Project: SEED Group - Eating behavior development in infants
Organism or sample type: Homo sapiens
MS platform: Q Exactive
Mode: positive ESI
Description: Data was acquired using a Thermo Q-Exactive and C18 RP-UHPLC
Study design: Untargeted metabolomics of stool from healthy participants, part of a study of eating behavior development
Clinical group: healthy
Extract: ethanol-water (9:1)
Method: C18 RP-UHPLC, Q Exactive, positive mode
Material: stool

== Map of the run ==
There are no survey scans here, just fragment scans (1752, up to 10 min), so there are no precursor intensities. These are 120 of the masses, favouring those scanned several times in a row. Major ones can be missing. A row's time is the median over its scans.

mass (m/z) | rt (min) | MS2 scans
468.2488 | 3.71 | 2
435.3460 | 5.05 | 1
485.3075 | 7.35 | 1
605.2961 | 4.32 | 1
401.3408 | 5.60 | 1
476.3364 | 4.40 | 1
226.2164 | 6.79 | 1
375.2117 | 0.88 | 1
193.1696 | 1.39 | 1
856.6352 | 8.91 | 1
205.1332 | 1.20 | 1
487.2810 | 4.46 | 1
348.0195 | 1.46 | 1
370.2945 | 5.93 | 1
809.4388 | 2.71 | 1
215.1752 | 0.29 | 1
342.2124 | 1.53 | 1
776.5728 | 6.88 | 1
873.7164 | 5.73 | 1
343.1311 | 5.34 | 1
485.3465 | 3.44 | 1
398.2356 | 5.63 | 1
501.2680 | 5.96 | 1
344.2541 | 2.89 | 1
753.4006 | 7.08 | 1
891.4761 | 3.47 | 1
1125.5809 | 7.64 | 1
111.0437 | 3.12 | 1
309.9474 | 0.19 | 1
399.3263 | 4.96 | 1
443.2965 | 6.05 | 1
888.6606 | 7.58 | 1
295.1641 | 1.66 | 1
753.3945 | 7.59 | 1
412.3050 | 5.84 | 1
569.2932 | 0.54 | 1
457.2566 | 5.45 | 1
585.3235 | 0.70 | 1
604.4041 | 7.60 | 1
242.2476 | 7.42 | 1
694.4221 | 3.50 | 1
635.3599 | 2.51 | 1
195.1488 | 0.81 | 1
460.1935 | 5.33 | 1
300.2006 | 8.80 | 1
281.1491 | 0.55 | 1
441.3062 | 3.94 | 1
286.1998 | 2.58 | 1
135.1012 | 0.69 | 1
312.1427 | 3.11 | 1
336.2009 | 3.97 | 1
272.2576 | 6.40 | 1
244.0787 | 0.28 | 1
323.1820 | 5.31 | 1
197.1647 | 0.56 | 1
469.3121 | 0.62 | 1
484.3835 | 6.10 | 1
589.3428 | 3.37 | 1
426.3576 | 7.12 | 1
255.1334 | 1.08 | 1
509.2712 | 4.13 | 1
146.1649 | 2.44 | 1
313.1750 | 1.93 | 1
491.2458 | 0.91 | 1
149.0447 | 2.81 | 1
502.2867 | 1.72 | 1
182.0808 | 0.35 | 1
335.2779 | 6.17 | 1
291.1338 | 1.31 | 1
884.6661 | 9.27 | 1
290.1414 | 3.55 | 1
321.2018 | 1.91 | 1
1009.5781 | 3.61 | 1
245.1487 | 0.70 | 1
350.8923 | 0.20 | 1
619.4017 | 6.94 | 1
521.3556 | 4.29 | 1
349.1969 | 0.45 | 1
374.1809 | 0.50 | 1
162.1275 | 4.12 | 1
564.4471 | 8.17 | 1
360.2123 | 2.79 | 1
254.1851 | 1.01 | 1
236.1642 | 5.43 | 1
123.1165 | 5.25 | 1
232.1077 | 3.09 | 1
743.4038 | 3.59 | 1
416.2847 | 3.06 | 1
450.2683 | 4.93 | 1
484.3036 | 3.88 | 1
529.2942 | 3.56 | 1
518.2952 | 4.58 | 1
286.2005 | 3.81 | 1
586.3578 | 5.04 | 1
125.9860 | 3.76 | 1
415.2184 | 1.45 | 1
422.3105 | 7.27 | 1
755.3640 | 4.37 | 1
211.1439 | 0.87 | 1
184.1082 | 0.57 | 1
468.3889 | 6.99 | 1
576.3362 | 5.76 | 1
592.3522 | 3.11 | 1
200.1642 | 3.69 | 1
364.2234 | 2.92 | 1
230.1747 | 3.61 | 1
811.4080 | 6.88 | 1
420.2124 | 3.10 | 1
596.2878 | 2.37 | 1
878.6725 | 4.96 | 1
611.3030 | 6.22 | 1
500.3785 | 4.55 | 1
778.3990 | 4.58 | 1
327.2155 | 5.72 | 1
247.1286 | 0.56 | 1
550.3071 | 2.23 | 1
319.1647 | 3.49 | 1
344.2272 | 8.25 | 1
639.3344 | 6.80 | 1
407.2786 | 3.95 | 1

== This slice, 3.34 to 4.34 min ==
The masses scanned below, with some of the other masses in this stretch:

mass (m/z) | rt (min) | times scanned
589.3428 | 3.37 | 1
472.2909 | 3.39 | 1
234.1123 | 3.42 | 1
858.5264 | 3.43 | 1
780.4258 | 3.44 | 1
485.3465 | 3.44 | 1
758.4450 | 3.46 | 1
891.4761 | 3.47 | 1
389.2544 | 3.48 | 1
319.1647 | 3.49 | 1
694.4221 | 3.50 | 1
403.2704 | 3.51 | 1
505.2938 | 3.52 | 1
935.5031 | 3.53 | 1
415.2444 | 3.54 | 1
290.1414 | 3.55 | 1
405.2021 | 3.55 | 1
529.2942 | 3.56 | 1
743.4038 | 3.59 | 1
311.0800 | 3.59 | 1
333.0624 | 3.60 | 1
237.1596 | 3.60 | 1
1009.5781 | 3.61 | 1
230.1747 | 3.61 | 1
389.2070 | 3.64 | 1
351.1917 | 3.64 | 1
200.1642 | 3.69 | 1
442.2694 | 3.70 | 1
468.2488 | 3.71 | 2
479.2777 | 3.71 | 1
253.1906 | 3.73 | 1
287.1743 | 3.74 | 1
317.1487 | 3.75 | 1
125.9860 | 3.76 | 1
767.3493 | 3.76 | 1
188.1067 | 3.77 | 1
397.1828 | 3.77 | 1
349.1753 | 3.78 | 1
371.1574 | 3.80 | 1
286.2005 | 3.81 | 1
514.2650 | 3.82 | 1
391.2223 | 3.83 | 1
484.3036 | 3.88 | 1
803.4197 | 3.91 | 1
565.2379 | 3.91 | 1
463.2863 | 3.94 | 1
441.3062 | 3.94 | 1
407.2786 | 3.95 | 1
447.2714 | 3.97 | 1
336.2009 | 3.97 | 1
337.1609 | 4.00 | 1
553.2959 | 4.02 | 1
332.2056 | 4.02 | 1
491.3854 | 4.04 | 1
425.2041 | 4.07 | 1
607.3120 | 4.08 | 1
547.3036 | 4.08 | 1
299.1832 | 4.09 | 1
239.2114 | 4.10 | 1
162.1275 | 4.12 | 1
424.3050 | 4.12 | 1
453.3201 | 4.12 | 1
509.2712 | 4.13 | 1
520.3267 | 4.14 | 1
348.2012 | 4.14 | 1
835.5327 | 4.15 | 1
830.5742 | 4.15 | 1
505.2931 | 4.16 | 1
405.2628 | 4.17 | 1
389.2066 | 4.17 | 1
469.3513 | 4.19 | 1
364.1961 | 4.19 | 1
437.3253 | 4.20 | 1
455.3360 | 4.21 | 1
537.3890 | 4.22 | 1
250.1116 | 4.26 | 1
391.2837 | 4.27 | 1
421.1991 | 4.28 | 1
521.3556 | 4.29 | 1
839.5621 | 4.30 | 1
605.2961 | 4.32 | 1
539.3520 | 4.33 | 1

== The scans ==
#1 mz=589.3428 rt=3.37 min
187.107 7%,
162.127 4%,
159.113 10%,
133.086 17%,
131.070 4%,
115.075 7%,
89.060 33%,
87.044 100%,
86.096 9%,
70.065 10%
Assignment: By mass alone: 159.113 C7H15N2O2+, 133.086 C6H13O3+, 115.075 C6H11O2+, 89.060 C4H9O2+, 87.044 C4H7O2+, 86.096 C5H12N+, 70.065 C4H8N+. Often a marker: 133.086 (polyethylene glycol unit), 89.060 (polyethylene glycol unit); isomers are possible. Formula: undetermined. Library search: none.

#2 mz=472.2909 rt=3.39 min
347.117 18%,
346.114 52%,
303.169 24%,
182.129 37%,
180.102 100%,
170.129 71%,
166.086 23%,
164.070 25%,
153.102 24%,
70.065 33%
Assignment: By mass alone: 170.129 C8H16N3O+, 153.102 C8H13N2O+, 70.065 C4H8N+. Often a marker: 70.065 (proline immonium); isomers are possible. Formula: undetermined. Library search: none.

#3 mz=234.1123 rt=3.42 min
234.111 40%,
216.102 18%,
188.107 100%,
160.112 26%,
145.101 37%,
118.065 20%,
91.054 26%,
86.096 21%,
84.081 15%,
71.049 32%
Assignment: Ion C13H16NO3+, likely [M+H]+ of C13H15NO3; structure open. Confidence 0.91.
Peak assignments: 234.111 C13H16NO3+ precursor | 216.102 C13H14NO2+ (loss of H2O) | 188.107 C12H14NO+ (loss of CH2O2) | 160.112 C11H14N+ (loss of C2H2O3) | 145.101 C11H13+ (loss of C2H3NO3) | 118.065 C8H8N+ (loss of C5H8O3) | 91.054 C7H7+ (loss of C6H9NO3) | 86.096 C5H12N+ (loss of C8H4O3) | 84.081 C5H10N+ (loss of C8H6O3) | 71.049 C4H7O+ (loss of C9H9NO2)

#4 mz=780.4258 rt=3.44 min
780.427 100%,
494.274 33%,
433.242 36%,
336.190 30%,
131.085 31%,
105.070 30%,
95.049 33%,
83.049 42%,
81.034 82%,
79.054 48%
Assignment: Ion C38H59N7NaO9+, likely [M+Na]+ of C38H59N7O9; structure open. Confidence 0.92. Class: Polypeptides. This ion alone may not settle the call.
Peak assignments: 780.427 C38H59N7NaO9+ precursor | 131.085 C10H11+ | 105.070 C8H9+ | 95.049 C6H7O+ | 83.049 C5H7O+ | 81.034 C5H5O+ | 79.054 C6H7+

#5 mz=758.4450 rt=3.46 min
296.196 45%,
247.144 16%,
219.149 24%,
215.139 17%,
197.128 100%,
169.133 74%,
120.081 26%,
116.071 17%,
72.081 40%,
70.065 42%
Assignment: Appears at about the same time as scan 4, and together they fit one molecule, C38H59N7O9, as [M+Na]+ there and [M+H]+ here. So this ion is probably C38H60N7O9+.
Chance of each structure for C38H59N7O9 [M+H]+: CC(C)C(N)C(=O)NC(Cc1ccccc1)C(=O)NC(C(=O)N1CCCC1C(=O)NC(C(=O)NC(C(=O)N1CCCC1C(=O)O)C(C)C)C(C)C)C(C)O (in silico) 0.15 | none of these 0.85
Peak assignments: 296.196 C15H26N3O3+ | 247.144 C14H19N2O2+ | 219.149 C13H19N2O+ | 215.139 C10H19N2O3+ | 197.128 C10H17N2O2+ | 169.133 C9H17N2O+ | 120.081 C8H10N+ | 116.071 C5H10NO2+ | 72.081 C4H10N+ | 70.065 C4H8N+

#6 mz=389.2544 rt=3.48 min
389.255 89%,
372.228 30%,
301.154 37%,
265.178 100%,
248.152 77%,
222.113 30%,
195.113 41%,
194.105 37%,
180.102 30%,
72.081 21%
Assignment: Ion formula probably C21H33N4O3+. This ion alone may not settle the call. Confidence 0.60.
Peak assignments: 389.255 C21H33N4O3+ precursor | 372.228 C21H30N3O3+ (loss of NH3) | 301.154 C17H21N2O3+ (loss of C4H12N2) | 265.178 C14H23N3O2+• | 248.152 C14H20N2O2+• | 222.113 C12H16NO3+ (loss of C9H17N3) | 195.113 C10H15N2O2+ (loss of C11H18N2O) | 194.105 C10H14N2O2+• | 180.102 C10H14NO2+ | 72.081 C4H10N+

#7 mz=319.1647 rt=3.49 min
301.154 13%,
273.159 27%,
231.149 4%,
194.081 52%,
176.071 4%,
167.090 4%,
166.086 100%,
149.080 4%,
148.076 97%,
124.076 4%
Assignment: Ion C17H23N2O4+, likely [M+H]+ of C17H22N2O4; structure open. Confidence 0.96.
Peak assignments: 301.154 C17H21N2O3+ (loss of H2O) | 273.159 C16H21N2O2+ (loss of CH2O2) | 231.149 C14H19N2O+ (loss of C3H4O3) | 194.081 C10H12NO3+ (loss of C7H11NO) | 176.071 C10H10NO2+ (loss of C7H13NO2) | 166.086 C9H12NO2+ (loss of C8H11NO2) | 148.076 C9H10NO+ (loss of C8H13NO3) | 124.076 C7H10NO+ (loss of C10H13NO3)

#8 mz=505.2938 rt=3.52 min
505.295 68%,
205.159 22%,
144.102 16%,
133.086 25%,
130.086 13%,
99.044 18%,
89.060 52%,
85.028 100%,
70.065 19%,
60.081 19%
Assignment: By mass alone: 144.102 C7H14NO2+, 133.086 C6H13O3+, 130.086 C6H12NO2+, 99.044 C5H7O2+, 89.060 C4H9O2+, 85.028 C4H5O2+, 70.065 C4H8N+, 60.081 C3H10N+. Often a marker: 133.086 (polyethylene glycol unit), 89.060 (polyethylene glycol unit), 85.028 (the acylcarnitine marker); isomers are possible. Formula candidates: C24H45N2O7S+ 0.25. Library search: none.

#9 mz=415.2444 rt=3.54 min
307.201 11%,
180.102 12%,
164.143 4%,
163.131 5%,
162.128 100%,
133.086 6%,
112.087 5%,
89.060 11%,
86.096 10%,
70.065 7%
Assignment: By mass alone: 162.128 C11H16N+, 133.086 C6H13O3+, 89.060 C4H9O2+, 86.096 C5H12N+, 70.065 C4H8N+. Formula candidates: C20H35N2O7+ 0.16. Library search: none.

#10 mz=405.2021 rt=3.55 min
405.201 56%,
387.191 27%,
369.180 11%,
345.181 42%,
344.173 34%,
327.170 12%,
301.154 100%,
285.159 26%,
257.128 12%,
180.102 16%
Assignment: Ion C21H29N2O6+, likely [M+H]+ of C21H28N2O6; structure open. Confidence 0.71.
Peak assignments: 405.201 C21H29N2O6+ precursor | 387.191 C21H27N2O5+ (loss of H2O) | 369.180 C21H25N2O4+ (loss of 2 H2O) | 345.181 C19H25N2O4+ (loss of C2H4O2) | 344.173 C19H24N2O4+• | 327.170 C19H23N2O3+ (loss of C2H6O3) | 301.154 C17H21N2O3+ (loss of C4H8O3) | 285.159 C17H21N2O2+ (loss of C4H8O4) | 257.128 C15H17N2O2+ (loss of C6H12O4) | 180.102 C10H14NO2+

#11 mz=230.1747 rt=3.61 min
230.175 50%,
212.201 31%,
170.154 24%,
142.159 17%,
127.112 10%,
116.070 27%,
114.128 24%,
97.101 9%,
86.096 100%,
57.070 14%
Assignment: Ion C12H24NO3+, likely [M+H]+ of C12H23NO3; structure open. Confidence 0.72.
Peak assignments: 230.175 C12H24NO3+ precursor | 170.154 C10H20NO+ (loss of C2H4O2) | 142.159 C9H20N+ (loss of C3H4O3) | 127.112 C8H15O+ (loss of C4H9NO2) | 116.070 C5H10NO2+ (loss of C7H14O) | 114.128 C7H16N+ (loss of C5H8O3) | 97.101 C7H13+ (loss of C5H11NO3) | 86.096 C5H12N+ (loss of C7H12O3) | 57.070 C4H9+ (loss of C8H15NO3)

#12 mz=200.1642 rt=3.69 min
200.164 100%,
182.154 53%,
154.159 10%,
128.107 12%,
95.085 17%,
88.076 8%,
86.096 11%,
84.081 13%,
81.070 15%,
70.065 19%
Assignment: The ion is C11H22NO2+. Confidence 0.99.
Peak assignments: 200.164 C11H22NO2+ precursor | 182.154 C11H20NO+ (loss of H2O) | 154.159 C10H20N+ (loss of CH2O2) | 128.107 C7H14NO+ (loss of C4H8O) | 95.085 C7H11+ (loss of C4H11NO2) | 88.076 C4H10NO+ (loss of C7H12O) | 86.096 C5H12N+ (loss of C6H10O2) | 84.081 C5H10N+ (loss of C6H12O2) | 81.070 C6H9+ (loss of C5H13NO2) | 70.065 C4H8N+ (loss of C7H14O2)

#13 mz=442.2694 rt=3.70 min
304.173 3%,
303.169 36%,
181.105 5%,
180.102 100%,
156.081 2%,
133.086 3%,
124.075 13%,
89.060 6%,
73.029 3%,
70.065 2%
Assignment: Ion C25H36N3O4+, likely [M+H]+ of C25H35N3O4; structure open. Confidence 0.78.
Peak assignments: 303.169 C17H23N2O3+ (loss of C8H13NO) | 180.102 C10H14NO2+ | 124.075 C7H10NO+

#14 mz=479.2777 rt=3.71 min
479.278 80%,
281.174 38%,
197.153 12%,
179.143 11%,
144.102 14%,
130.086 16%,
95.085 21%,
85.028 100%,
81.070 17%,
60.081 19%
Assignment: By mass alone: 144.102 C7H14NO2+, 130.086 C6H12NO2+, 95.085 C7H11+, 85.028 C4H5O2+, 81.070 C6H9+, 60.081 C3H10N+. Often a marker: 85.028 (the acylcarnitine marker); isomers are possible. Formula candidates: C22H43N2O7S+ 0.11. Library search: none.

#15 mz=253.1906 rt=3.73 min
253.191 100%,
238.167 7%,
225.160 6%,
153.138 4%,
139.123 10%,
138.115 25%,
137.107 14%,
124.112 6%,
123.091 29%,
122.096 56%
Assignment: Ion C14H25N2O2+, likely [M+H]+ of C14H24N2O2; structure open. Confidence 0.75. Class: Carboxylic acids and derivatives.
Peak assignments: 253.191 C14H25N2O2+ precursor | 238.167 C13H22N2O2+• | 225.160 C12H21N2O2+ (loss of C2H4) | 153.138 C9H17N2+ (loss of C5H8O2) | 139.123 C8H15N2+ (loss of C6H10O2) | 137.107 C8H13N2+ (loss of C6H12O2) | 124.112 C8H14N+ (loss of C6H11NO2) | 123.091 C7H11N2+ (loss of C7H14O2) | 122.096 C8H12N+ (loss of C6H13NO2)

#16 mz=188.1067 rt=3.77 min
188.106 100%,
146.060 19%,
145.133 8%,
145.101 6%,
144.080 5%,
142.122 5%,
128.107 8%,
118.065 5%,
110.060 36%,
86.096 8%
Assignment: The ion is C12H14NO+. Confidence 0.97.
Peak assignments: 188.106 C12H14NO+ precursor | 146.060 C9H8NO+ (loss of C3H6) | 145.101 C11H13+ (loss of HNCO) | 144.080 C10H10N+ (loss of C2H4O) | 118.065 C8H8N+ (loss of C4H6O) | 110.060 C6H8NO+ (loss of C6H6)

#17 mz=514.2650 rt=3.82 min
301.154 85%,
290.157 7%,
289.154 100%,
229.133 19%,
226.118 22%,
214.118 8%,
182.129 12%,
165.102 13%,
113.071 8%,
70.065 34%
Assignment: By mass alone: 165.102 C9H13N2O+, 113.071 C5H9N2O+, 70.065 C4H8N+. Often a marker: 70.065 (proline immonium); isomers are possible. Formula candidates: C26H36N5O6+ 0.08. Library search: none.

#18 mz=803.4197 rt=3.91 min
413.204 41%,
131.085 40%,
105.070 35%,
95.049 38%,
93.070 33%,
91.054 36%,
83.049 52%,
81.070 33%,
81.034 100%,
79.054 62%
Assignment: By mass alone: 131.085 C10H11+, 105.070 C8H9+, 95.049 C6H7O+, 93.070 C7H9+, 91.054 C7H7+, 83.049 C5H7O+, 81.070 C6H9+, 81.034 C5H5O+, 79.054 C6H7+. Often a marker: 91.054 (benzyl or tropylium); isomers are possible. Formula: undetermined. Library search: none.

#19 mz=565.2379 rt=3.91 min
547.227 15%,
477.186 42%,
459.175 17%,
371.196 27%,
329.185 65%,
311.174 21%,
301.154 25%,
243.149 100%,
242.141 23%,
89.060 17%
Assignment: Ion formula probably C27H37N2O11+. Confidence 0.54.
Peak assignments: 547.227 C27H35N2O10+ (loss of H2O) | 477.186 C23H29N2O9+ (loss of C4H8O2) | 459.175 C23H27N2O8+ (loss of C4H10O3) | 371.196 C21H27N2O4+ (loss of C6H10O7) | 329.185 C19H25N2O3+ | 311.174 C19H23N2O2+ | 301.154 C17H21N2O3+ | 243.149 C15H19N2O+ | 242.141 C15H18N2O+• | 89.060 C4H9O2+

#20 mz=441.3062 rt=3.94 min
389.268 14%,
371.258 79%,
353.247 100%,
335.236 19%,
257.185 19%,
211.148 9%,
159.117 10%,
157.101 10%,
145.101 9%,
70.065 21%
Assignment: Ion formula probably C22H41N4O5+. This ion alone may not settle the call. Confidence 0.67.
Peak assignments: 389.268 C22H35N3O3+• | 371.258 C22H33N3O2+• | 353.247 C22H31N3O+• | 257.185 C13H25N2O3+ (loss of C9H16N2O2) | 211.148 C16H19+ | 159.117 C12H15+ | 157.101 C12H13+ | 145.101 C11H13+ | 70.065 C4H8N+

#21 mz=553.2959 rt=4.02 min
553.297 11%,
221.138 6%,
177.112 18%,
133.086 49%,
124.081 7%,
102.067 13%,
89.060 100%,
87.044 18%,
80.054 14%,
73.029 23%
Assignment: By mass alone: 133.086 C6H13O3+, 89.060 C4H9O2+, 87.044 C4H7O2+, 73.029 C3H5O2+. Often a marker: 133.086 (polyethylene glycol unit), 89.060 (polyethylene glycol unit); isomers are possible. Formula: undetermined. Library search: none.

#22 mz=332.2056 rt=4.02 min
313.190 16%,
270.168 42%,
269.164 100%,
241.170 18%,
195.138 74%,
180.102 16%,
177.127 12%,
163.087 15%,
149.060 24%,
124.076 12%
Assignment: Ion formula probably C16H30NO6+. This ion alone may not settle the call.

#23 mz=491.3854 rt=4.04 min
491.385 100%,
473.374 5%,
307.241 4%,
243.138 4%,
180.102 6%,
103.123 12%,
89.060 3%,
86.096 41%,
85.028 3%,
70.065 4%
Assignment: Ion formula probably C29H51N2O4+. A better scan would help confirm this. Confidence 0.71.
Peak assignments: 491.385 C29H51N2O4+ precursor | 473.374 C29H49N2O3+ (loss of H2O) | 243.138 C16H19O2+ | 180.102 C10H14NO2+ | 103.123 C5H15N2+ | 86.096 C5H12N+ | 85.028 C4H5O2+ | 70.065 C4H8N+

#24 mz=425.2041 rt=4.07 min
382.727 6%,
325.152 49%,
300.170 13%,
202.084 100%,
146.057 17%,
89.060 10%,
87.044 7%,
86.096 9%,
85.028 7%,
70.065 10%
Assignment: By mass alone: 89.060 C4H9O2+, 87.044 C4H7O2+, 86.096 C5H12N+, 85.028 C4H5O2+, 70.065 C4H8N+. Formula: undetermined. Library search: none.

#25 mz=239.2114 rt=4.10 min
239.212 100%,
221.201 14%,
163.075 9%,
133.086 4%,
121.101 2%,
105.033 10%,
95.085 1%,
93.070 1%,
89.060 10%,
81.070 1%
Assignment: Ion C14H27N2O+, likely [M+H]+ of C14H26N2O; structure open. Confidence 0.78.
Peak assignments: 239.212 C14H27N2O+ precursor | 221.201 C14H25N2+ (loss of H2O) | 121.101 C9H13+ (loss of C5H14N2O) | 105.033 C7H5O+ | 95.085 C7H11+ (loss of C7H16N2O) | 93.070 C7H9+ (loss of C7H18N2O) | 81.070 C6H9+ (loss of C8H18N2O)

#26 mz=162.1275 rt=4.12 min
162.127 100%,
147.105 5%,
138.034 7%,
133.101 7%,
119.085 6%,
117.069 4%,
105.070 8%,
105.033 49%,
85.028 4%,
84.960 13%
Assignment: Ion formula probably C11H16N+.

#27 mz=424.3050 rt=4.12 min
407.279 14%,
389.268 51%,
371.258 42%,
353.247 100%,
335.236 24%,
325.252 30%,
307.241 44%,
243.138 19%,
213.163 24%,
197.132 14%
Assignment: [M+NH4]+ of C24H38O5: 3-alpha-7-beta-12-keto, CC(CCC(=O)O)C1CCC2C3C(O)CC4CC(O)CCC4(C)C3CC(=O)C12C, or an isomer much like it. Confidence 0.93. Class: Steroids and steroid derivatives.
Chance of each structure for C24H38O5 [M+NH4]+: 3-alpha-7-beta-12-keto, CC(CCC(=O)O)C1CCC2C3C(O)CC4CC(O)CCC4(C)C3CC(=O)C12C 0.40 | none of these 0.60
Peak assignments: 407.279 C24H39O5+ (loss of NH3) | 389.268 C24H37O4+ (loss of H2O + NH3) | 371.258 C24H35O3+ (loss of 2 H2O + NH3) | 353.247 C24H33O2+ | 335.236 C24H31O+ | 325.252 C23H33O+ | 307.241 C23H31+ | 213.163 C16H21+ | 197.132 C15H17+

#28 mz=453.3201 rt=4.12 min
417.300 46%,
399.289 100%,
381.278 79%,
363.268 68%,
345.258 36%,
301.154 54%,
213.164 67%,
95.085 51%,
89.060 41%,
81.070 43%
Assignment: Ion C26H45O6+, likely [M+H]+ of C26H44O6; structure open. Confidence 0.94. Class: Steroids and steroid derivatives.
Peak assignments: 417.300 C26H41O4+ (loss of 2 H2O) | 399.289 C26H39O3+ (loss of 3 H2O) | 381.278 C26H37O2+ | 363.268 C26H35O+ | 213.164 C16H21+ | 95.085 C7H11+ | 81.070 C6H9+

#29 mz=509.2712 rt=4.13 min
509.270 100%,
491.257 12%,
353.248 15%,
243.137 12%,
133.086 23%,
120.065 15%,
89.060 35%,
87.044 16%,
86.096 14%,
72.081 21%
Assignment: By mass alone: 133.086 C6H13O3+, 120.065 C4H10NO3+, 89.060 C4H9O2+, 87.044 C4H7O2+, 86.096 C5H12N+, 72.081 C4H10N+. Often a marker: 133.086 (polyethylene glycol unit), 89.060 (polyethylene glycol unit), 86.096 (leucine or isoleucine immonium); isomers are possible. Formula: undetermined. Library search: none.

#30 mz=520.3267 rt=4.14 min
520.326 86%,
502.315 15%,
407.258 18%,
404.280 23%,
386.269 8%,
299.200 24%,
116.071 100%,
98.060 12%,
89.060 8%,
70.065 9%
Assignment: The ion is C29H46NO7+. Confidence 1.00.
Peak assignments: 520.326 C29H46NO7+ precursor | 502.315 C29H44NO6+ (loss of H2O) | 407.258 C27H35O3+ | 404.280 C24H38NO4+ (loss of C5H8O3) | 386.269 C24H36NO3+ (loss of C5H10O4) | 299.200 C20H27O2+ | 116.071 C5H10NO2+ | 98.060 C5H8NO+ | 70.065 C4H8N+

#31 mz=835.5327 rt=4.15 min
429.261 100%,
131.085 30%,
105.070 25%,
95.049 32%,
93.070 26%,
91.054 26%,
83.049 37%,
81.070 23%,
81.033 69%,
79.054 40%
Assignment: Elutes with scan 27, and the two masses fit one molecule, C24H38O5, as [M+NH4]+ there and [2M+Na]+ here. That would make the ion C48H76NaO10+.
Peak assignments: 429.261 C24H38NaO5+ | 131.085 C10H11+ | 105.070 C8H9+ | 95.049 C6H7O+ | 93.070 C7H9+ | 91.054 C7H7+ | 83.049 C5H7O+ | 81.070 C6H9+ | 81.033 C5H5O+ | 79.054 C6H7+

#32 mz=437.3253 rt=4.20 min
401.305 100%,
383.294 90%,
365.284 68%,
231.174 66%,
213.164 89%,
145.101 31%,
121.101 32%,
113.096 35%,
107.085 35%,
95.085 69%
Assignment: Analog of cholic acid (CC(CCC(=O)O)C1CCC2C3C(O)CC4CC(O)CCC4(C)C3CC(O)C12C); mass difference +28.0313, +C2H4. So [M+H]+ of C26H44O5. The link is tentative.
Peak assignments: 401.305 C26H41O3+ (loss of 2 H2O) | 383.294 C26H39O2+ (loss of 3 H2O) | 365.284 C26H37O+ | 231.174 C16H23O+ | 213.164 C16H21+ | 145.101 C11H13+ | 121.101 C9H13+ | 107.085 C8H11+ | 95.085 C7H11+

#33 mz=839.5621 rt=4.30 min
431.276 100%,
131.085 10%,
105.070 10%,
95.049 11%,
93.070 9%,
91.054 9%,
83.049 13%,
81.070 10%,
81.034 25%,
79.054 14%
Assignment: The ion is C48H80NaO10+. Confidence 0.98.
Peak assignments: 431.276 C24H40NaO5+ | 131.085 C10H11+ | 105.070 C8H9+ | 95.049 C6H7O+ | 93.070 C7H9+ | 91.054 C7H7+ | 83.049 C5H7O+ | 81.070 C6H9+ | 81.034 C5H5O+ | 79.054 C6H7+

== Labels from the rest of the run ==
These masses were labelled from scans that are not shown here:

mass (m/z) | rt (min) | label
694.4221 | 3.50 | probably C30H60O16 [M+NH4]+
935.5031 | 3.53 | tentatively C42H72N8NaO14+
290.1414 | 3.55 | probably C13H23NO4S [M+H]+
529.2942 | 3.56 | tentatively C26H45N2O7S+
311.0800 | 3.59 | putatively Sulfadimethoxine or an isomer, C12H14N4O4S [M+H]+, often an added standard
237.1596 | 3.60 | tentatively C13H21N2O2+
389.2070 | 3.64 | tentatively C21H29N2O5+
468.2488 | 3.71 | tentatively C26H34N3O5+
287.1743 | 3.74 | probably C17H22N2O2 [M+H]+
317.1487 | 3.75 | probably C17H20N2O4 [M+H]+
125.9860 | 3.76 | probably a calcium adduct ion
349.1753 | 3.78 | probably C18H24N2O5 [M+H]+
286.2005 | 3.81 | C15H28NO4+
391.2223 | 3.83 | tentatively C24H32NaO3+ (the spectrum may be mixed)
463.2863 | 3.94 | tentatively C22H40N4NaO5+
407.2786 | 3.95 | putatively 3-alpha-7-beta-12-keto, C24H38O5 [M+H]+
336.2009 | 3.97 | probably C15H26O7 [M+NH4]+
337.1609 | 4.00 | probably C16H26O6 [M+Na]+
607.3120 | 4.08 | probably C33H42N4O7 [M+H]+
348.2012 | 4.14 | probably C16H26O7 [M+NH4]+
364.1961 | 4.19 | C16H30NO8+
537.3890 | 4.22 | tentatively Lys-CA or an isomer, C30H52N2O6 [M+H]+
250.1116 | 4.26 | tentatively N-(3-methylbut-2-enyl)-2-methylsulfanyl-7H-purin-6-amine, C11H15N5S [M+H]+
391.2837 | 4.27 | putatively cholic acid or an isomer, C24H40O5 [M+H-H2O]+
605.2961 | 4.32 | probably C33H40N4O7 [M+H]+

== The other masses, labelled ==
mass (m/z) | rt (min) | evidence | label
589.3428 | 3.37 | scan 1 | unlabelled
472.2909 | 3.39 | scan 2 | unlabelled
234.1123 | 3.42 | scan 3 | probably C13H15NO3 [M+H]+
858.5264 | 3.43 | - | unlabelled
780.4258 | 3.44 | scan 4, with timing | probably [M+Na]+ of the molecule that gives 758.4450 (C38H59N7O9)
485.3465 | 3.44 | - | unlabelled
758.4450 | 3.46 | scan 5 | probably C38H59N7O9 [M+H]+
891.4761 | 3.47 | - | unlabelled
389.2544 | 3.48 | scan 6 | tentatively C21H33N4O3+
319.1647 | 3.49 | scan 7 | probably C17H22N2O4 [M+H]+
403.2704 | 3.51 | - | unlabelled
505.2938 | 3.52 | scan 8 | unlabelled
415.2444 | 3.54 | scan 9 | unlabelled
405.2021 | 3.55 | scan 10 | probably C21H28N2O6 [M+H]+
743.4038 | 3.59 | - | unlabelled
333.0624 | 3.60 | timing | probably [M+Na]+ of the molecule that gives 311.0800 (putatively Sulfadimethoxine or an isomer), often an added standard
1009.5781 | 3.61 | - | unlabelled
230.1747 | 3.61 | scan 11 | probably C12H23NO3 [M+H]+
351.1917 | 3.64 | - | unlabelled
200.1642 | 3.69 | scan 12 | C11H22NO2+
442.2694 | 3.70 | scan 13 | probably C25H35N3O4 [M+H]+
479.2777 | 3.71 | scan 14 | unlabelled
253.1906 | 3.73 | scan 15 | probably C14H24N2O2 [M+H]+
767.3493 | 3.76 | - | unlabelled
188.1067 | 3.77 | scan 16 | C12H14NO+
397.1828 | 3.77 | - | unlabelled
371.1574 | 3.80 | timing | probably [M+Na]+ of the molecule that gives 349.1753 (C18H24N2O5)
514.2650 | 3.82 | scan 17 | unlabelled
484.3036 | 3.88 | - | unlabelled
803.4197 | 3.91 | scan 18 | unlabelled
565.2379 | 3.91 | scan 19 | tentatively C27H37N2O11+
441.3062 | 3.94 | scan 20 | tentatively C22H41N4O5+
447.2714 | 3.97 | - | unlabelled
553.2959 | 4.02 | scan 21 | unlabelled
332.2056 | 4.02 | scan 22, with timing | probably [M+NH4]+ of the molecule that gives 337.1609 (C16H26O6)
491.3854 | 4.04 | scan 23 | tentatively C29H51N2O4+
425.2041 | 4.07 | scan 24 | unlabelled
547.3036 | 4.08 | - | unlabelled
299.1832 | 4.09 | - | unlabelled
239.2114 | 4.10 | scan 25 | probably C14H26N2O [M+H]+
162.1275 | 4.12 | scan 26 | tentatively C11H16N+
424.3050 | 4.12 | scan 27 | 3-alpha-7-beta-12-keto or an isomer, C24H38O5 [M+NH4]+
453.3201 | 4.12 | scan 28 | probably C26H44O6 [M+H]+
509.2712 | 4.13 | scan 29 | unlabelled
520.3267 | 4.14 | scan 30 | C29H46NO7+
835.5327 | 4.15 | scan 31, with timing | probably [2M+Na]+ of the molecule that gives 424.3050 (3-alpha-7-beta-12-keto or an isomer)
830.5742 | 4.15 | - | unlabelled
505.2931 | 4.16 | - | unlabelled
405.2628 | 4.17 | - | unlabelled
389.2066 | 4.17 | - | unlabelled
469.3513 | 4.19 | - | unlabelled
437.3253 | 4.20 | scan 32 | probably C26H44O5 [M+H]+
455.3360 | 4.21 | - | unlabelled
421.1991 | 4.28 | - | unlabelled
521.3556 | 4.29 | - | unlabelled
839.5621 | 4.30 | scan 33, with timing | probably [2M+Na]+ of the molecule that gives 391.2837 (putatively cholic acid or an isomer)
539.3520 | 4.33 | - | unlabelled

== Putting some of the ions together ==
- At 3.46 min, 2 masses probably come from one molecule, C38H59N7O9: 758.4450 [M+H]+ and 780.4258 [M+Na]+.
- At 3.59 min, 2 masses probably come from one molecule, putatively Sulfadimethoxine or an isomer (C12H14N4O4S), often an added standard: 311.0800 [M+H]+ and 333.0624 [M+Na]+.
- At 3.78 min, 2 masses probably come from one molecule, C18H24N2O5: 349.1753 [M+H]+ and 371.1574 [M+Na]+.
- At 4.00 min, 2 masses probably come from one molecule, C16H26O6: 337.1609 [M+Na]+ and 332.2056 [M+NH4]+.
- At 4.12 min, 2 masses probably come from one molecule, 3-alpha-7-beta-12-keto or an isomer (C24H38O5): 424.3050 [M+NH4]+ and 835.5327 [2M+Na]+.
- At 4.27 min, 2 masses probably come from one molecule, putatively cholic acid or an isomer (C24H40O5): 391.2837 [M+H-H2O]+ and 839.5621 [2M+Na]+.